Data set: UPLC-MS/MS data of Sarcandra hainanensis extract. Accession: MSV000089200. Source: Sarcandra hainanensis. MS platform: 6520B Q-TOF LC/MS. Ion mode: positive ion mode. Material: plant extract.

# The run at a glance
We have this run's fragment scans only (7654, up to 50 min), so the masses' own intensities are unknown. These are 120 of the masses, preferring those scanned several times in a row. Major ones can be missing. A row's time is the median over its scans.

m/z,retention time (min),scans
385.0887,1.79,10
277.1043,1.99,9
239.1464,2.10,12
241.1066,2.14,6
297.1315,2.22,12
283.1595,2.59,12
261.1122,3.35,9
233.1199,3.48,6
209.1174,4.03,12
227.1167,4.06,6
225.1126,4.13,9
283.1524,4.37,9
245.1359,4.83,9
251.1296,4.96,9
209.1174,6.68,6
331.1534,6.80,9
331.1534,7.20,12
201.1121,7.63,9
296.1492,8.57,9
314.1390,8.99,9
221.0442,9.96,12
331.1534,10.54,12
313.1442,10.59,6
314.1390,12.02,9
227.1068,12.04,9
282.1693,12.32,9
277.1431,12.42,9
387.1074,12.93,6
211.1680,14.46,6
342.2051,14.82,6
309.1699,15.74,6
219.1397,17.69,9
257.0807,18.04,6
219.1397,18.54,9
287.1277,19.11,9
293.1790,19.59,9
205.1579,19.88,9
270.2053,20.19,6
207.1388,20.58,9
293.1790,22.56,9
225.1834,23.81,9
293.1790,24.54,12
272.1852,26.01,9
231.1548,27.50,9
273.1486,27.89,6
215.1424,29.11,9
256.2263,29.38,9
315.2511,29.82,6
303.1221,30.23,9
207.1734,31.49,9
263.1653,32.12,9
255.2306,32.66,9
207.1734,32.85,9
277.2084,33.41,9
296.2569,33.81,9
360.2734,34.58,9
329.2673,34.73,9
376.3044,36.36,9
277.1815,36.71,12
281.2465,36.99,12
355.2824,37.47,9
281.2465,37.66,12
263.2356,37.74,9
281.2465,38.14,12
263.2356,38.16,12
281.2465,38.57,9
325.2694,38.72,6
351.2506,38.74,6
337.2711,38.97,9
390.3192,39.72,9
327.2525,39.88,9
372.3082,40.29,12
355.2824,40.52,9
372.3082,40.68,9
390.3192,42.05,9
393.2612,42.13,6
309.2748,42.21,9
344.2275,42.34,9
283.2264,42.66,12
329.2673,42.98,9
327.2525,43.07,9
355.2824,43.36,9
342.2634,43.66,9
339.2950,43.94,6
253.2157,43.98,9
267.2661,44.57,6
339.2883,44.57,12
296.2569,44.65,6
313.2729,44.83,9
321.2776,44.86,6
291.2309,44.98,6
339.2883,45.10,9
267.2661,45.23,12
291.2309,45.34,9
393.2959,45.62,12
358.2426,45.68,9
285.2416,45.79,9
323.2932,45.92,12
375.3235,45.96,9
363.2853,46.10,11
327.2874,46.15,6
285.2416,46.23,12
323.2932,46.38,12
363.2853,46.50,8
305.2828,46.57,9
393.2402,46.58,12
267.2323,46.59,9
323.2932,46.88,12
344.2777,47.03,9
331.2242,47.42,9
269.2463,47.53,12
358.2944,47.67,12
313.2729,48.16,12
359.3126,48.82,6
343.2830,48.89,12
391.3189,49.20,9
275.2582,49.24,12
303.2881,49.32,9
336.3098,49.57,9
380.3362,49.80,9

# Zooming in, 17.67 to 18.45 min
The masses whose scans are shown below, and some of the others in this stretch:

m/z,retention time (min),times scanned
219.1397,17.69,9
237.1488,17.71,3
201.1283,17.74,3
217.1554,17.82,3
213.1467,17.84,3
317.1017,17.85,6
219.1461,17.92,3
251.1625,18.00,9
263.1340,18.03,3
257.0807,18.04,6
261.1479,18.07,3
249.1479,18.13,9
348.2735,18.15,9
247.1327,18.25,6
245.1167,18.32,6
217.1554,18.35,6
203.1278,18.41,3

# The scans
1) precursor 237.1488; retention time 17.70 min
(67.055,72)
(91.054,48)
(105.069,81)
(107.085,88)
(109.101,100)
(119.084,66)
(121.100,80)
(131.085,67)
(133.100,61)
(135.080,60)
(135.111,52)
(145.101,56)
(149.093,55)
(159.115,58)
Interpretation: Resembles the [M+H-H2O]+ spectrum of Walleminone (C=C1CC(O)C(O)C(C)C(=O)CC2C1CC2(C)C, m/z 235.1693); the precursor differs by +O -CH2. Ion formula C14H21O3+. The scaffold is a hypothesis.
Peaks: m/z 159.115 C12H15+; m/z 135.080 C9H11O+; m/z 119.084 C9H11+; m/z 109.101 C8H13+; m/z 107.085 C8H11+; m/z 105.069 C8H9+; m/z 91.054 C7H7+; m/z 67.055 C5H7+

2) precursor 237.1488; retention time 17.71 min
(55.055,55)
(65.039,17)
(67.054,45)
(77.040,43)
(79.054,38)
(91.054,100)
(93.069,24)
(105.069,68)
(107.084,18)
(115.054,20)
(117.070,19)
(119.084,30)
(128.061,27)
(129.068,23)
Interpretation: Composition C14H21O3+; not identified further.
Peaks: m/z 119.084 C9H11+; m/z 117.070 C9H9+; m/z 115.054 C9H7+; m/z 107.084 C8H11+; m/z 105.069 C8H9+; m/z 93.069 C7H9+; m/z 91.054 C7H7+; m/z 79.054 C6H7+; m/z 77.040 C6H5+; m/z 67.054 C5H7+; m/z 65.039 C5H5+; m/z 55.055 C4H7+

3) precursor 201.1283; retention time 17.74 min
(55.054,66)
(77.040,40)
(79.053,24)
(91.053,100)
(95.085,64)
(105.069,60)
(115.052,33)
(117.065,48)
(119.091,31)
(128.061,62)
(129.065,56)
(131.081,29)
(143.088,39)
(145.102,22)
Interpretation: Best ion formula, uncertain: C14H17O+. The call may need more than this one scan. Much of the strong signal is not assigned to this ion.

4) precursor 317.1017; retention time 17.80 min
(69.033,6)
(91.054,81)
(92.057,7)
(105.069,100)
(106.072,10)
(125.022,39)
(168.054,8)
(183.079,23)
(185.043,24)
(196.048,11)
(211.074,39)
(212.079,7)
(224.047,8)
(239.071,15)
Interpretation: Likely formula C17H16O6 ([M+H]+, ion C17H17O6+).
Ranked candidates for C17H16O6 [M+H]+: 16% 2-[3,5-dihydroxy-4-(3-phenylpropanoyl)phenoxy]acetic acid, O=C(O)COc1cc(O)c(C(=O)CCc2ccccc2)c(O)c1; 3% COC1=C(OC)C(=O)C(C(=O)CCc2ccccc2)=C(O)C1=O (in silico); 81% other
Peaks: m/z 239.071 C15H11O3+; m/z 211.074 C14H11O2+; m/z 185.043 C8H9O5+; m/z 183.079 C13H11O+; m/z 125.022 C6H5O3+; m/z 105.069 C8H9+; m/z 91.054 C7H7+; m/z 69.033 C4H5O+

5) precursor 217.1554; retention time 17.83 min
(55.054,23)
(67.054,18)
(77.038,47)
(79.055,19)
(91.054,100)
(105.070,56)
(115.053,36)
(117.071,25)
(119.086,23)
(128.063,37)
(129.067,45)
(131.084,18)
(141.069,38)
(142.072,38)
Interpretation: Composition C15H21O+; not identified further.
Peaks: m/z 119.086 C9H11+; m/z 115.053 C9H7+; m/z 105.070 C8H9+; m/z 91.054 C7H7+; m/z 79.055 C6H7+; m/z 77.038 C6H5+; m/z 67.054 C5H7+; m/z 55.054 C4H7+

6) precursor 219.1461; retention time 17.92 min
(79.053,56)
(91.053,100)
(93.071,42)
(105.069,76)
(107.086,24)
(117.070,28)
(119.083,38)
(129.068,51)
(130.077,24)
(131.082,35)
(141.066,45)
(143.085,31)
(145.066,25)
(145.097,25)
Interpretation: Fragments with one fitting formula: 107.086 C8H11+, 93.071 C7H9+. Candidate ion formulas, none certain: C13H19N2O+ 0.10. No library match.

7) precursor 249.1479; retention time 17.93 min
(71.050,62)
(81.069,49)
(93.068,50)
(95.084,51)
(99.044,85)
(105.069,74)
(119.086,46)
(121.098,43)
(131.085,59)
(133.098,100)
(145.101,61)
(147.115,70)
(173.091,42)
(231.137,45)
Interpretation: Likely formula C15H20O3 ([M+H]+, ion C15H21O3+). Class: Prenol lipids.
Ranked candidates for C15H20O3 [M+H]+: 12% parthenolide, C=C1C(=O)OC2C1CCC(C)=CCCC1(C)OC21; 4% C=C1C(=O)OC2CC(C)C(CCC(C)=O)=CCC12; 84% other
Peaks: m/z 231.137 C15H19O2+; m/z 147.115 C11H15+; m/z 119.086 C9H11+; m/z 105.069 C8H9+; m/z 99.044 C5H7O2+; m/z 95.084 C7H11+; m/z 81.069 C6H9+; m/z 71.050 C4H7O+

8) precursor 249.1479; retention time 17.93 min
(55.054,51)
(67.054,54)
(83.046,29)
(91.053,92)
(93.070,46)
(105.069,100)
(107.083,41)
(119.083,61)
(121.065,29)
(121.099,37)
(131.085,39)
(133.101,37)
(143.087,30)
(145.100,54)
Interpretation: Likely formula C15H20O3 ([M+H]+, ion C15H21O3+). Class: Prenol lipids.
Peaks: m/z 121.065 C8H9O+; m/z 105.069 C8H9+; m/z 93.070 C7H9+; m/z 91.053 C7H7+; m/z 67.054 C5H7+; m/z 55.054 C4H7+

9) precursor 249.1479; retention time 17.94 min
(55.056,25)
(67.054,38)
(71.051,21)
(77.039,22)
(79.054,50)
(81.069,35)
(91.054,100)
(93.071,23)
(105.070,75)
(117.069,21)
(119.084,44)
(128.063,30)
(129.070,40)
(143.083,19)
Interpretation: Likely formula C15H20O3 ([M+H]+, ion C15H21O3+). Class: Prenol lipids.
Peaks: m/z 143.083 C11H11+; m/z 119.084 C9H11+; m/z 117.069 C9H9+; m/z 105.070 C8H9+; m/z 93.071 C7H9+; m/z 91.054 C7H7+; m/z 81.069 C6H9+; m/z 79.054 C6H7+; m/z 77.039 C6H5+; m/z 67.054 C5H7+

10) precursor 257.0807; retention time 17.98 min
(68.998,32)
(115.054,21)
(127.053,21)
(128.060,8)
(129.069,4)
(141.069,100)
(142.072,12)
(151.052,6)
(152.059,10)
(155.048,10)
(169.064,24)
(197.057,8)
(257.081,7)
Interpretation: Composition C15H13O4+; not identified further.
Peaks: m/z 257.081 C15H13O4+ (precursor); m/z 169.064 C12H9O+; m/z 155.048 C11H7O+; m/z 151.052 C12H7+; m/z 141.069 C11H9+; m/z 127.053 C10H7+; m/z 115.054 C9H7+; m/z 68.998 C3HO2+

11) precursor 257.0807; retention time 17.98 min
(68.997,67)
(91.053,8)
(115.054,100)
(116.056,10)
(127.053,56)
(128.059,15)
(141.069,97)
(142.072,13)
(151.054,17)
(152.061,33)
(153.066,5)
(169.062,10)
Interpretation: Composition C15H13O4+; not identified further.
Peaks: m/z 151.054 C12H7+; m/z 141.069 C11H9+; m/z 127.053 C10H7+; m/z 115.054 C9H7+; m/z 91.053 C7H7+; m/z 68.997 C3HO2+

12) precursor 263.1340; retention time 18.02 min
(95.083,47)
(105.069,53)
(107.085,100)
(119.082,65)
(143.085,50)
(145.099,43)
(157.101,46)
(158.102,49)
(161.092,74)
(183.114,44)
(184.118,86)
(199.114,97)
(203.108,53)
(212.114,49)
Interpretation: No confident formula. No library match.

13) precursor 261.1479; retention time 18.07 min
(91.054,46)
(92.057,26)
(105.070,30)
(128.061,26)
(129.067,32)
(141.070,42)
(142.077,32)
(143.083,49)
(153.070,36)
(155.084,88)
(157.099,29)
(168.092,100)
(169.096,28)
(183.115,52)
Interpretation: Composition C16H21O3+; not identified further. Class: Prenol lipids.
Peaks: m/z 183.115 C14H15+; m/z 157.099 C12H13+; m/z 155.084 C12H11+; m/z 141.070 C11H9+; m/z 105.070 C8H9+; m/z 91.054 C7H7+

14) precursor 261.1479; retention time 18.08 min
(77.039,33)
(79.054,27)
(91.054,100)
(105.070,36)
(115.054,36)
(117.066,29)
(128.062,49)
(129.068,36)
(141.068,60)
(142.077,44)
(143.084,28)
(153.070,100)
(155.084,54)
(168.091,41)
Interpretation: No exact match. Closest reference: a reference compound, C=C1C(=O)OC2C1CCC(C)C(CCC(=O)O)C2(C)O ([M+H-2H2O]+ 247.1329), shifted by +14.0157 (+CH2). That gives C16H21O3+. The link is tentative.
Peaks: m/z 155.084 C12H11+; m/z 143.084 C11H11+; m/z 141.068 C11H9+; m/z 115.054 C9H7+; m/z 105.070 C8H9+; m/z 91.054 C7H7+; m/z 79.054 C6H7+

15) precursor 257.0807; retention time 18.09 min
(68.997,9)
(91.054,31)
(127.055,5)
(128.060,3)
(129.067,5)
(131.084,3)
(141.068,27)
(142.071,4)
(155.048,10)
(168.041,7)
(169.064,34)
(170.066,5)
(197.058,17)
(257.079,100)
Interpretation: Composition C15H13O4+; not identified further.
Peaks: m/z 257.079 C15H13O4+ (precursor); m/z 197.058 C13H9O2+; m/z 169.064 C12H9O+; m/z 155.048 C11H7O+; m/z 141.068 C11H9+; m/z 127.055 C10H7+; m/z 91.054 C7H7+; m/z 68.997 C3HO2+

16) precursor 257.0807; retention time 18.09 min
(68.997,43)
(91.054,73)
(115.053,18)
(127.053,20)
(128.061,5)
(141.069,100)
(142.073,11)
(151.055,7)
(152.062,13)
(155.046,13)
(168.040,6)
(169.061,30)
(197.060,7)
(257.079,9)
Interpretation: Composition C15H13O4+; not identified further.
Peaks: m/z 257.079 C15H13O4+ (precursor); m/z 197.060 C13H9O2+; m/z 151.055 C12H7+; m/z 141.069 C11H9+; m/z 127.053 C10H7+; m/z 115.053 C9H7+; m/z 91.054 C7H7+; m/z 68.997 C3HO2+

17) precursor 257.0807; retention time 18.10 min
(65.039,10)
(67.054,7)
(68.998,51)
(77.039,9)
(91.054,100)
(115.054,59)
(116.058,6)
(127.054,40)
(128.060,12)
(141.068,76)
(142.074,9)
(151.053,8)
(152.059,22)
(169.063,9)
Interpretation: Composition C15H13O4+; not identified further.
Peaks: m/z 169.063 C12H9O+; m/z 151.053 C12H7+; m/z 141.068 C11H9+; m/z 127.054 C10H7+; m/z 115.054 C9H7+; m/z 91.054 C7H7+; m/z 77.039 C6H5+; m/z 68.998 C3HO2+; m/z 67.054 C5H7+; m/z 65.039 C5H5+

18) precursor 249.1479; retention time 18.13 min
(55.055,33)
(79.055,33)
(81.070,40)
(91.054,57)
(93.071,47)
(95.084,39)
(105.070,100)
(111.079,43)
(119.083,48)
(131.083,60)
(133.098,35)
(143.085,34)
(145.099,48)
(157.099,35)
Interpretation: Likely formula C15H20O3 ([M+H]+, ion C15H21O3+).
Peaks: m/z 143.085 C11H11+; m/z 111.079 C7H11O+; m/z 105.070 C8H9+; m/z 95.084 C7H11+; m/z 93.071 C7H9+; m/z 91.054 C7H7+; m/z 81.070 C6H9+; m/z 79.055 C6H7+; m/z 55.055 C4H7+

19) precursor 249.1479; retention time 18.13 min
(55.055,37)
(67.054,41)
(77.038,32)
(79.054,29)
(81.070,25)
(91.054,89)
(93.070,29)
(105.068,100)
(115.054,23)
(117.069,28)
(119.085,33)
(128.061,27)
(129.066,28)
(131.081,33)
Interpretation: Likely formula C15H20O3 ([M+H]+, ion C15H21O3+). Class: Prenol lipids.
Peaks: m/z 119.085 C9H11+; m/z 117.069 C9H9+; m/z 115.054 C9H7+; m/z 105.068 C8H9+; m/z 93.070 C7H9+; m/z 91.054 C7H7+; m/z 81.070 C6H9+; m/z 79.054 C6H7+; m/z 77.038 C6H5+; m/z 67.054 C5H7+; m/z 55.055 C4H7+

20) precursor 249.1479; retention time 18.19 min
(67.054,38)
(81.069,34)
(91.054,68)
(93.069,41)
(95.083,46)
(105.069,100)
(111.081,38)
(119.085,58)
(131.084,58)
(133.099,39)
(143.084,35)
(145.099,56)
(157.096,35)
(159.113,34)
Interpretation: Likely formula C15H20O3 ([M+H]+, ion C15H21O3+). Class: Prenol lipids.
Peaks: m/z 143.084 C11H11+; m/z 119.085 C9H11+; m/z 111.081 C7H11O+; m/z 105.069 C8H9+; m/z 93.069 C7H9+; m/z 91.054 C7H7+; m/z 81.069 C6H9+; m/z 67.054 C5H7+

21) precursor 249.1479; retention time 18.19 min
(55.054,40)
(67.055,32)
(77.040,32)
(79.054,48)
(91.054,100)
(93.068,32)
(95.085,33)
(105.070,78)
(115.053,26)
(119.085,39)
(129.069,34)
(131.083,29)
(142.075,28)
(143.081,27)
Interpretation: Likely formula C15H20O3 ([M+H]+, ion C15H21O3+). Class: Prenol lipids.
Peaks: m/z 119.085 C9H11+; m/z 115.053 C9H7+; m/z 105.070 C8H9+; m/z 95.085 C7H11+; m/z 93.068 C7H9+; m/z 91.054 C7H7+; m/z 79.054 C6H7+; m/z 67.055 C5H7+; m/z 55.054 C4H7+

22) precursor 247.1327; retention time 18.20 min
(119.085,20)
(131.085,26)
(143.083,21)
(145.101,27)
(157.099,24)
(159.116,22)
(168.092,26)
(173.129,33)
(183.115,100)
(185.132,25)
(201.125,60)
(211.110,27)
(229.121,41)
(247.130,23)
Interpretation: Composition C15H19O3+; not identified further.
Peaks: m/z 247.130 C15H19O3+ (precursor); m/z 229.121 C15H17O2+; m/z 211.110 C15H15O+; m/z 201.125 C14H17O+; m/z 185.132 C14H17+; m/z 183.115 C14H15+; m/z 159.116 C12H15+; m/z 157.099 C12H13+; m/z 143.083 C11H11+; m/z 119.085 C9H11+

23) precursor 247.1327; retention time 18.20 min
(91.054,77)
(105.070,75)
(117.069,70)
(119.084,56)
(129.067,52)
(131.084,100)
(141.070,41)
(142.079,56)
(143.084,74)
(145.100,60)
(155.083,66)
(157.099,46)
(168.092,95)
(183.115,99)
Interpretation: Composition C15H19O3+; not identified further.
Peaks: m/z 183.115 C14H15+; m/z 157.099 C12H13+; m/z 155.083 C12H11+; m/z 143.084 C11H11+; m/z 141.070 C11H9+; m/z 119.084 C9H11+; m/z 117.069 C9H9+; m/z 105.070 C8H9+; m/z 91.054 C7H7+

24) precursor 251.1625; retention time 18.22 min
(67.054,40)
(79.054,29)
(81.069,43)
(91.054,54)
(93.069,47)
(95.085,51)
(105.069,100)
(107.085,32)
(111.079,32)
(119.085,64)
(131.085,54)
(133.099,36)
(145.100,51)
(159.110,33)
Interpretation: Likely formula C15H22O3 ([M+H]+, ion C15H23O3+). Class: Prenol lipids.
Peaks: m/z 119.085 C9H11+; m/z 111.079 C7H11O+; m/z 107.085 C8H11+; m/z 105.069 C8H9+; m/z 95.085 C7H11+; m/z 93.069 C7H9+; m/z 91.054 C7H7+; m/z 81.069 C6H9+; m/z 79.054 C6H7+; m/z 67.054 C5H7+

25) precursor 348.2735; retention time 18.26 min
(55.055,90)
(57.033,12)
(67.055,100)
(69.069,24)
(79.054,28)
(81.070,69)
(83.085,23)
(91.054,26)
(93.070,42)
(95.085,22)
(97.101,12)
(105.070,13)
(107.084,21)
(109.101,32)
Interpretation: Likely formula C18H34O5 ([M+NH4]+, ion C18H38NO5+).
Peaks: m/z 109.101 C8H13+; m/z 107.084 C8H11+; m/z 105.070 C8H9+; m/z 97.101 C7H13+; m/z 95.085 C7H11+; m/z 93.070 C7H9+; m/z 91.054 C7H7+; m/z 83.085 C6H11+; m/z 81.070 C6H9+; m/z 79.054 C6H7+; m/z 69.069 C5H9+; m/z 67.055 C5H7+; m/z 57.033 C3H5O+; m/z 55.055 C4H7+

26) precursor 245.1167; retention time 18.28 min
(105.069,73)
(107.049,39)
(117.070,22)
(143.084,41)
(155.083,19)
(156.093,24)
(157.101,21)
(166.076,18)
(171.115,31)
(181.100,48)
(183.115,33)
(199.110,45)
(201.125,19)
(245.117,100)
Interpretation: Composition C15H17O3+; not identified further.
Peaks: m/z 245.117 C15H17O3+ (precursor); m/z 201.125 C14H17O+; m/z 199.110 C14H15O+; m/z 183.115 C14H15+; m/z 181.100 C14H13+; m/z 171.115 C13H15+; m/z 157.101 C12H13+; m/z 155.083 C12H11+; m/z 143.084 C11H11+; m/z 117.070 C9H9+; m/z 107.049 C7H7O+; m/z 105.069 C8H9+

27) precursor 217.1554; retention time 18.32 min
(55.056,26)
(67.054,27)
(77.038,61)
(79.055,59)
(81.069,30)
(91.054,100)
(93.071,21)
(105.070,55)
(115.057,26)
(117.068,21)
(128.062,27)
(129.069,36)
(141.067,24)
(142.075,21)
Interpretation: Composition C15H21O+; not identified further.
Peaks: m/z 117.068 C9H9+; m/z 105.070 C8H9+; m/z 93.071 C7H9+; m/z 91.054 C7H7+; m/z 81.069 C6H9+; m/z 79.055 C6H7+; m/z 77.038 C6H5+; m/z 67.054 C5H7+

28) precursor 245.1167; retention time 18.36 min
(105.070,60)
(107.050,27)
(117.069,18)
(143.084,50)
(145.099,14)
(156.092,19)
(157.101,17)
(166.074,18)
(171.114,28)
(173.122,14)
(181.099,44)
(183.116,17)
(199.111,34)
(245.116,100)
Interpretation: Composition C15H17O3+; not identified further.
Peaks: m/z 245.116 C15H17O3+ (precursor); m/z 199.111 C14H15O+; m/z 183.116 C14H15+; m/z 181.099 C14H13+; m/z 157.101 C12H13+; m/z 143.084 C11H11+; m/z 117.069 C9H9+; m/z 107.050 C7H7O+; m/z 105.070 C8H9+

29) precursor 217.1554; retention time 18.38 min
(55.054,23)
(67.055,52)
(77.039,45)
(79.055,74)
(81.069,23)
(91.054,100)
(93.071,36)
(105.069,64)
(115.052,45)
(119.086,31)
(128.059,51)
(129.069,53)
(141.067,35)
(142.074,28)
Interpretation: Composition C15H21O+; not identified further.
Peaks: m/z 119.086 C9H11+; m/z 115.052 C9H7+; m/z 105.069 C8H9+; m/z 91.054 C7H7+; m/z 81.069 C6H9+; m/z 79.055 C6H7+; m/z 77.039 C6H5+; m/z 67.055 C5H7+; m/z 55.054 C4H7+

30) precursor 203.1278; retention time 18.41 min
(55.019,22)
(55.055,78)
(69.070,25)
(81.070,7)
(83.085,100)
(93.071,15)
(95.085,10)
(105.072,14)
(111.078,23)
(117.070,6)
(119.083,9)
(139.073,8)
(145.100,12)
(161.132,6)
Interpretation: Composition C10H19O4+; not identified further.
Ranked candidates: 11% O=C(CCCCCCO)OCC(O)CO as [M+H-H2O]+ (in silico); 4% 2,3-dihydroxypropyl hept-4-enoate, CCC=CCCC(=O)OCC(O)CO as [M+H]+; 85% other
Peaks: m/z 139.073 C8H11O2+; m/z 117.070 C9H9+; m/z 111.078 C7H11O+; m/z 95.085 C7H11+; m/z 93.071 C7H9+; m/z 83.085 C6H11+; m/z 81.070 C6H9+; m/z 69.070 C5H9+; m/z 55.055 C4H7+

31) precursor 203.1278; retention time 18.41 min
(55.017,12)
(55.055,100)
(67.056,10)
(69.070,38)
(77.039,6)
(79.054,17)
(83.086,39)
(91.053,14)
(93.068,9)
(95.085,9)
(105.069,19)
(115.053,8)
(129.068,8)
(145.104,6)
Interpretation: Likely formula C10H18O4 ([M+H]+, ion C10H19O4+).
Ranked candidates for C10H18O4 [M+H]+: 7% Sebacic acid, O=C(O)CCCCCCCCC(=O)O; 4% 8-ethoxy-8-oxooctanoic acid, CCOC(=O)CCCCCCC(=O)O; 89% other
Peaks: m/z 115.053 C9H7+; m/z 105.069 C8H9+; m/z 95.085 C7H11+; m/z 93.068 C7H9+; m/z 91.053 C7H7+; m/z 83.086 C6H11+; m/z 79.054 C6H7+; m/z 77.039 C6H5+; m/z 69.070 C5H9+; m/z 55.055 C4H7+; m/z 55.017 C3H3O+

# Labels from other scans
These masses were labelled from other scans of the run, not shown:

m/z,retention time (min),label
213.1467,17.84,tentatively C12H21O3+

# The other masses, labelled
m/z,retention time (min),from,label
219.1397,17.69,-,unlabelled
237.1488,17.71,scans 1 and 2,C14H21O3+
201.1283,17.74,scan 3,tentatively C14H17O+ (the spectrum may be mixed)
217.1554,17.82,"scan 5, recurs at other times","C15H21O+ (perhaps background, or a peak's tail)"
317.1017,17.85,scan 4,probably C17H16O6 [M+H]+
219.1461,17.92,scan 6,unlabelled
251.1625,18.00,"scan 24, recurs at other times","probably C15H22O3 [M+H]+ (perhaps background, or a peak's tail)"
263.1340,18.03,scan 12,unlabelled
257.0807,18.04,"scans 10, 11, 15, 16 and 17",C15H13O4+
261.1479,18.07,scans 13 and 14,C16H21O3+
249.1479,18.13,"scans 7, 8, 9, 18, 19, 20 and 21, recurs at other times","probably C15H20O3 [M+H]+ (perhaps background, or a peak's tail)"
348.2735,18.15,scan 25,probably C18H34O5 [M+NH4]+
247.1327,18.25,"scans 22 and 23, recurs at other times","C15H19O3+ (perhaps background, or a peak's tail)"
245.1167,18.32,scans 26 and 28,C15H17O3+
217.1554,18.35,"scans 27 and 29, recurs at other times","C15H21O+ (perhaps background, or a peak's tail)"
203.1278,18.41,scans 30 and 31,probably C10H18O4 [M+H]+